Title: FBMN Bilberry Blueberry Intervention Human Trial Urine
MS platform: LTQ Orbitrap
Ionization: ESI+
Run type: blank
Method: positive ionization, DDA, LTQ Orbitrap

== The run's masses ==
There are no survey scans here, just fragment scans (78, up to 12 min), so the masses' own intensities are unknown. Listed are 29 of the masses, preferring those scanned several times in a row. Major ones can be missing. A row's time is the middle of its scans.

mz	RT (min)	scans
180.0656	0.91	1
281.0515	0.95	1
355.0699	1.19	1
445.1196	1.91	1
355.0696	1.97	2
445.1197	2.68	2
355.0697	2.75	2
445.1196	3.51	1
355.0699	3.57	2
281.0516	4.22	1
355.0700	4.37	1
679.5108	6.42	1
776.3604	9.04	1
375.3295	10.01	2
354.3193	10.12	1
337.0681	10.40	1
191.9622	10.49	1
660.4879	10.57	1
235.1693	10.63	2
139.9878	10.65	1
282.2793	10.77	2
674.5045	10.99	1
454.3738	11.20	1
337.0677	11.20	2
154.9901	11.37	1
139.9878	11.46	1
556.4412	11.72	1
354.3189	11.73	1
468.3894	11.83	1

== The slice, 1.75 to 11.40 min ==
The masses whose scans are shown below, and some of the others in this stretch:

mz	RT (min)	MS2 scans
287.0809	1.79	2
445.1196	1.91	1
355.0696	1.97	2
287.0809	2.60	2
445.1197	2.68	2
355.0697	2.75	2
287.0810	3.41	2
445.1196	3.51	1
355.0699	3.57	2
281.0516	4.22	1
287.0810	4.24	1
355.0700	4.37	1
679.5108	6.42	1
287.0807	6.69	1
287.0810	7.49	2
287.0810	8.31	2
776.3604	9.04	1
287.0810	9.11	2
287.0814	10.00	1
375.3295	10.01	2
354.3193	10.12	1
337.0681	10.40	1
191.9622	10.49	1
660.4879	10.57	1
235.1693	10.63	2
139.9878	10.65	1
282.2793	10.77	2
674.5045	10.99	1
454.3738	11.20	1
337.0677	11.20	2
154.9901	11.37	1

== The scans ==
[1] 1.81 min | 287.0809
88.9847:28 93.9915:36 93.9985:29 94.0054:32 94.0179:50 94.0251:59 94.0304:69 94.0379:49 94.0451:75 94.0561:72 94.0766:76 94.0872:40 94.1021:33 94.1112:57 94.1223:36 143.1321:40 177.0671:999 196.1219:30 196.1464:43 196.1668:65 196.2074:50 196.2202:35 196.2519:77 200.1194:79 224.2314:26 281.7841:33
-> Tentative composition C9H21O6P2+. A better scan would help confirm this.
Peaks:
  177.0671 C7H14O3P+
Possible structures for C9H20O6P2 [M+H]+ (probability):
  CCC1(COP(C)(=O)OC)COP(C)(=O)OC1, p=0.24
  something else, p=0.76

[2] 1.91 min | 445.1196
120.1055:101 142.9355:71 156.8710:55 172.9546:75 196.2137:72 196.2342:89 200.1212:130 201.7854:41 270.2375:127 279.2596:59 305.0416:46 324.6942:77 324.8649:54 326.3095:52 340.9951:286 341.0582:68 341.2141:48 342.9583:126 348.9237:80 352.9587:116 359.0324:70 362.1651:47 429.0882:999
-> Reads as siloxane background ion. A better scan would help confirm this.

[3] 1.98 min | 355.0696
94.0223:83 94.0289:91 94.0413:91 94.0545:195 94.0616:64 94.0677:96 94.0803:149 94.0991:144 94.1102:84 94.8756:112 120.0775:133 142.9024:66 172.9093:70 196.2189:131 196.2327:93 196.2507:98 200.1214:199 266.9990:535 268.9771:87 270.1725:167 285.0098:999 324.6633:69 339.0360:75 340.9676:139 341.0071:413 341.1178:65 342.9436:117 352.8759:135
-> Reads as siloxane background ion. A better scan would help confirm this.

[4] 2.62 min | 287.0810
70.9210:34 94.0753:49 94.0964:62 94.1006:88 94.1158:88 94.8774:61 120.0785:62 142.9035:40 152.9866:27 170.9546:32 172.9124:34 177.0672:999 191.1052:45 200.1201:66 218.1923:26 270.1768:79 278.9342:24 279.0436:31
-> [M+H]+ of C9H20O6P2; best candidate, uncertain: CCC1(COP(C)(=O)OC)COP(C)(=O)OC1. A better scan would help confirm this.
Peaks:
  177.0672 C7H14O3P+
Possible structures for C9H20O6P2 [M+H]+ (probability):
  CCC1(COP(C)(=O)OC)COP(C)(=O)OC1, p=0.52
  something else, p=0.48

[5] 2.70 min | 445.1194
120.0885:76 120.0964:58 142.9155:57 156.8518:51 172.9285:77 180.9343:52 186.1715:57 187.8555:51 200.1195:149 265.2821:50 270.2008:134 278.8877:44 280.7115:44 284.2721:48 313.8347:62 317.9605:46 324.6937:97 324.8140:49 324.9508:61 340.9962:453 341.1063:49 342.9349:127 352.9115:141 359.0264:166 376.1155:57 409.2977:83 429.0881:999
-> Reads as siloxane background ion. A better scan would help confirm this.

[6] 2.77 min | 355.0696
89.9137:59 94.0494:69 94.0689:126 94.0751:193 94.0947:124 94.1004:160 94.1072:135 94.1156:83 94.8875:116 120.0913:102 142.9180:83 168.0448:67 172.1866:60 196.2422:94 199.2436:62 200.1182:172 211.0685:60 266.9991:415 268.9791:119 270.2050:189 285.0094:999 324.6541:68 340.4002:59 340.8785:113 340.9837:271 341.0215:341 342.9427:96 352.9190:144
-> Reads as siloxane background ion. A better scan would help confirm this.

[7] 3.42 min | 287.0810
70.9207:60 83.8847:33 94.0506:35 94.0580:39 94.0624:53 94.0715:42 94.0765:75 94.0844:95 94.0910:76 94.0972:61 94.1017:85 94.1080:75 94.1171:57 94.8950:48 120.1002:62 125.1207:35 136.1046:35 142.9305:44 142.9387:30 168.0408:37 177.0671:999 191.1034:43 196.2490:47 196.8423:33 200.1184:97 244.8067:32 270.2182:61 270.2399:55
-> Tentative composition C9H21O6P2+. A better scan would help confirm this.
Peaks:
  177.0671 C7H14O3P+
Possible structures for C9H20O6P2 [M+H]+ (probability):
  CCC1(COP(C)(=O)OC)COP(C)(=O)OC1, p=0.24
  something else, p=0.76

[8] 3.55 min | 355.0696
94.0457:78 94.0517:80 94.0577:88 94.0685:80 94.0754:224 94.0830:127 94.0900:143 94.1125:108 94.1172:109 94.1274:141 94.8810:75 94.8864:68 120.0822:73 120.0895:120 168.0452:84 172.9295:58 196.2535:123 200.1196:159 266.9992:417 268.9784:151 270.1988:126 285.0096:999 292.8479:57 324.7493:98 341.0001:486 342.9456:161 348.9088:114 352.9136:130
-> Reads as siloxane background ion. A better scan would help confirm this.

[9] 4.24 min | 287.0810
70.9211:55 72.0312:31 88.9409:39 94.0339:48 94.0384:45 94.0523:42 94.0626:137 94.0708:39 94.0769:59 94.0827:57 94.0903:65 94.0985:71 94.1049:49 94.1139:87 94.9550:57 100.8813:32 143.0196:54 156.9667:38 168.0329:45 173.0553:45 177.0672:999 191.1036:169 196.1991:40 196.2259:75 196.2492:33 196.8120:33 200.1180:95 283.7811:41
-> Tentative composition C9H21O6P2+. A better scan would help confirm this.
Peaks:
  177.0672 C7H14O3P+
Possible structures for C9H20O6P2 [M+H]+ (probability):
  CCC1(COP(C)(=O)OC)COP(C)(=O)OC1, p=0.32
  something else, p=0.68

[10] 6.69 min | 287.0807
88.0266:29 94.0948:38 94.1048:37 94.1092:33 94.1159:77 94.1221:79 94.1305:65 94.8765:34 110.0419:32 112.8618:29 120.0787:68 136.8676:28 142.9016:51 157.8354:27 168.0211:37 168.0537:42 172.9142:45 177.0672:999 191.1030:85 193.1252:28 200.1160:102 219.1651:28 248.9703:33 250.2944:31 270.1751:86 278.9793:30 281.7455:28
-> [M+H]+ of C9H20O6P2; best candidate, uncertain: CCC1(COP(C)(=O)OC)COP(C)(=O)OC1. A better scan would help confirm this.
Peaks:
  177.0672 C7H14O3P+
Possible structures for C9H20O6P2 [M+H]+ (probability):
  CCC1(COP(C)(=O)OC)COP(C)(=O)OC1, p=0.61
  something else, p=0.39

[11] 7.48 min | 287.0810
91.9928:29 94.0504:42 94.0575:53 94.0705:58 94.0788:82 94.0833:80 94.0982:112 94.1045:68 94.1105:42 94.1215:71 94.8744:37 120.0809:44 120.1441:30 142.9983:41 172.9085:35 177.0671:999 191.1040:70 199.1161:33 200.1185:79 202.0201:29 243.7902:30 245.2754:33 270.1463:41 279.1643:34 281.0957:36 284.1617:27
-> Tentative composition C9H21O6P2+. A better scan would help confirm this.
Peaks:
  177.0671 C7H14O3P+
Possible structures for C9H20O6P2 [M+H]+ (probability):
  CCC1(COP(C)(=O)OC)COP(C)(=O)OC1, p=0.24
  something else, p=0.76

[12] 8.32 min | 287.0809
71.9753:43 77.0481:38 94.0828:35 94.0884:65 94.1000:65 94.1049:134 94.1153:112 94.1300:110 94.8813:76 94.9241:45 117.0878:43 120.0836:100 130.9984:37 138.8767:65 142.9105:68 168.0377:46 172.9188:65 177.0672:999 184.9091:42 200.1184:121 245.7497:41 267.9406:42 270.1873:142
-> Likely formula C9H20O6P2 ([M+H]+, ion C9H21O6P2+). A better scan would help confirm this.
Peaks:
  177.0672 C7H14O3P+
Possible structures for C9H20O6P2 [M+H]+ (probability):
  CCC1(COP(C)(=O)OC)COP(C)(=O)OC1, p=0.24
  something else, p=0.76

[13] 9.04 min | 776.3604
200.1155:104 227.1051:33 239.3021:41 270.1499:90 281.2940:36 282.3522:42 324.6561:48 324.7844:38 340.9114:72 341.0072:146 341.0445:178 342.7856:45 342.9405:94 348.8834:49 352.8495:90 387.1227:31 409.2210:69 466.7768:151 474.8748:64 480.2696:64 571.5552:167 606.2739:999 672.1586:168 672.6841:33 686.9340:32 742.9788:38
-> [M+H]+ of C40H53N7O5S2; best candidate, uncertain: Cobicistat, CC(C)c1nc(CN(C)C(=O)NC(CCN2CCOCC2)C(=O)NC(CCC(Cc2ccccc2)NC(=O)OCc2cncs2)Cc2ccccc2)cs1. Likely class: Carboxylic acids and derivatives.
Peaks:
  606.2739 C32H40N5O5S+
Possible structures for C40H53N7O5S2 [M+H]+ (probability):
  Cobicistat, CC(C)c1nc(CN(C)C(=O)NC(CCN2CCOCC2)C(=O)NC(CCC(Cc2ccccc2)NC(=O)OCc2cncs2)Cc2ccccc2)cs1, p=0.56
  CC(C)c1nc(CN(C)C(=O)NC(CCN2CCC(O)C2)C(=O)NC(CCC(Cc2ccccc2)NC(=O)OCc2cncs2)Cc2ccccc2)cs1, p=0.04
  something else, p=0.40

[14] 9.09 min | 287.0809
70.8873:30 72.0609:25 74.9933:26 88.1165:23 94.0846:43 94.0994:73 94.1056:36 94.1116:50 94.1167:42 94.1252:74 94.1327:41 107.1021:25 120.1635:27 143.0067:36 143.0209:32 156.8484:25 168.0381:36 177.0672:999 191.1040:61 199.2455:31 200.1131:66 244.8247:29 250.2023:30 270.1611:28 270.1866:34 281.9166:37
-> Tentative composition C9H21O6P2+. A better scan would help confirm this.
Peaks:
  177.0672 C7H14O3P+
Possible structures for C9H20O6P2 [M+H]+ (probability):
  CCC1(COP(C)(=O)OC)COP(C)(=O)OC1, p=0.25
  something else, p=0.75

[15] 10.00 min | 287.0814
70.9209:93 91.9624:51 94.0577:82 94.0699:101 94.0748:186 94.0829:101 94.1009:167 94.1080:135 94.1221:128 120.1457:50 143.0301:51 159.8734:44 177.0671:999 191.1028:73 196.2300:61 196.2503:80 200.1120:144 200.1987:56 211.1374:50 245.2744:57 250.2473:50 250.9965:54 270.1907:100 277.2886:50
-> Tentative composition C9H21O6P2+. A better scan would help confirm this. Some main peaks are unassigned, so the spectrum may be mixed.

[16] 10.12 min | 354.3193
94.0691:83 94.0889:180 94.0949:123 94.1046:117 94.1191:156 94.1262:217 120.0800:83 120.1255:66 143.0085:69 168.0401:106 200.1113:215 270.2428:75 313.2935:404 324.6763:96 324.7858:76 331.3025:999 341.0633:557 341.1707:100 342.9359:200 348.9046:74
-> No confident formula. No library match.

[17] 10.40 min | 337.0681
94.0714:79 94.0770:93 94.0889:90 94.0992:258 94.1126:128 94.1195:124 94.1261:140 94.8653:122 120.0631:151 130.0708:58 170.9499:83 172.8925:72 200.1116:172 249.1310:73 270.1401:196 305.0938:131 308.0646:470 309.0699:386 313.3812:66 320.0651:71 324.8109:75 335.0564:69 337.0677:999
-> Tentative composition C17H14NaO6+.

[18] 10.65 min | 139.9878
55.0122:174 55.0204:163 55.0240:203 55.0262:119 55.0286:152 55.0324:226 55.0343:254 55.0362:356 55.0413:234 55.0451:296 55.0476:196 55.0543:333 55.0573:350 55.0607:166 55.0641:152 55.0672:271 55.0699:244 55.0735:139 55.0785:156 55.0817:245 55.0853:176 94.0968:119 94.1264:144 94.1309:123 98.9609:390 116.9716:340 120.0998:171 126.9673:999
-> No confident formula. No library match.

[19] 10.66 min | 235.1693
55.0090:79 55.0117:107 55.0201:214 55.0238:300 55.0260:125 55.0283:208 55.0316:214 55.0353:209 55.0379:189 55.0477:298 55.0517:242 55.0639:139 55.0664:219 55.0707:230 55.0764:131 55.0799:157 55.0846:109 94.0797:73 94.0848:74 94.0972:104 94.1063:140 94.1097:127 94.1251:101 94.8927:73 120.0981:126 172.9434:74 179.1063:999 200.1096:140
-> Tentative composition C15H23O2+. Some main peaks are unassigned, so the spectrum may be mixed.

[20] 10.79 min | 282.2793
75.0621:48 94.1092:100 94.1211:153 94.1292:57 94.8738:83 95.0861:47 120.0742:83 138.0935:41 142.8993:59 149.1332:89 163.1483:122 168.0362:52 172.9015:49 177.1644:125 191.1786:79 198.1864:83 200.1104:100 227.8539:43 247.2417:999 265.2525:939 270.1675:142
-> Composition C18H36NO+; not identified further. A better scan would help confirm this.
Peaks:
  265.2525 C18H33O+ (NH3 lost)
  247.2417 C18H31+ (H2O + NH3 lost)
  95.0861 C7H11+

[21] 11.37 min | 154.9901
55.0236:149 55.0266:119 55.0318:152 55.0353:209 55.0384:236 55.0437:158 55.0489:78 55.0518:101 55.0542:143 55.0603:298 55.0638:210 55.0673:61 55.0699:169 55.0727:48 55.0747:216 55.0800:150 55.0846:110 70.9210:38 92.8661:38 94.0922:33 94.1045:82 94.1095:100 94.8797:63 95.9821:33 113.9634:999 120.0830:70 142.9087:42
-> Reads as inorganic or metal-containing ion. A better scan would help confirm this.

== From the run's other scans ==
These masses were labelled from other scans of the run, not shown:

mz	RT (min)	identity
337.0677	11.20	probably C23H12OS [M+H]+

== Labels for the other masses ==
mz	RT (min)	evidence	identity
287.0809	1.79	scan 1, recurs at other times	tentatively C9H21O6P2+ (perhaps background, or a peak's tail)
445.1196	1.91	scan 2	probably a siloxane background ion
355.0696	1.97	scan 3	probably a siloxane background ion
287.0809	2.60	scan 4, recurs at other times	tentatively CCC1(COP(C)(=O)OC)COP(C)(=O)OC1, C9H20O6P2 [M+H]+, usually a lab contaminant (perhaps background, or a peak's tail)
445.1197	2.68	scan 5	probably a siloxane background ion
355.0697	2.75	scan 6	probably a siloxane background ion
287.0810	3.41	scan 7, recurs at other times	tentatively C9H21O6P2+ (perhaps background, or a peak's tail)
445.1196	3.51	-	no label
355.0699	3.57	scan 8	probably a siloxane background ion
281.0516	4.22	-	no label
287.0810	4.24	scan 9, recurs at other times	tentatively C9H21O6P2+ (perhaps background, or a peak's tail)
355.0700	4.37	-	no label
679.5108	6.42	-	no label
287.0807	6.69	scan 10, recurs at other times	tentatively CCC1(COP(C)(=O)OC)COP(C)(=O)OC1, C9H20O6P2 [M+H]+, usually a lab contaminant (perhaps background, or a peak's tail)
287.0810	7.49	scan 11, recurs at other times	tentatively C9H21O6P2+ (perhaps background, or a peak's tail)
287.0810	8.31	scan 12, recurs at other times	probably C9H20O6P2 [M+H]+ (perhaps background, or a peak's tail)
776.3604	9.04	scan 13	tentatively Cobicistat, C40H53N7O5S2 [M+H]+
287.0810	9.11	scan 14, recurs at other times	tentatively C9H21O6P2+ (perhaps background, or a peak's tail)
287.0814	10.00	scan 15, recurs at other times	tentatively C9H21O6P2+ (the spectrum may be mixed) (perhaps background, or a peak's tail)
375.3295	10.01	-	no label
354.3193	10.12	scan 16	no label
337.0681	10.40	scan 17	tentatively C17H14NaO6+
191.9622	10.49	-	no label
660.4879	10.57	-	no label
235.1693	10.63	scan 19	tentatively C15H23O2+ (the spectrum may be mixed)
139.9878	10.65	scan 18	no label
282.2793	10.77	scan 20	probably C18H36NO+
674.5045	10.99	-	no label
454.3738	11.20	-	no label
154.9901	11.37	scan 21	probably an inorganic or metal-containing ion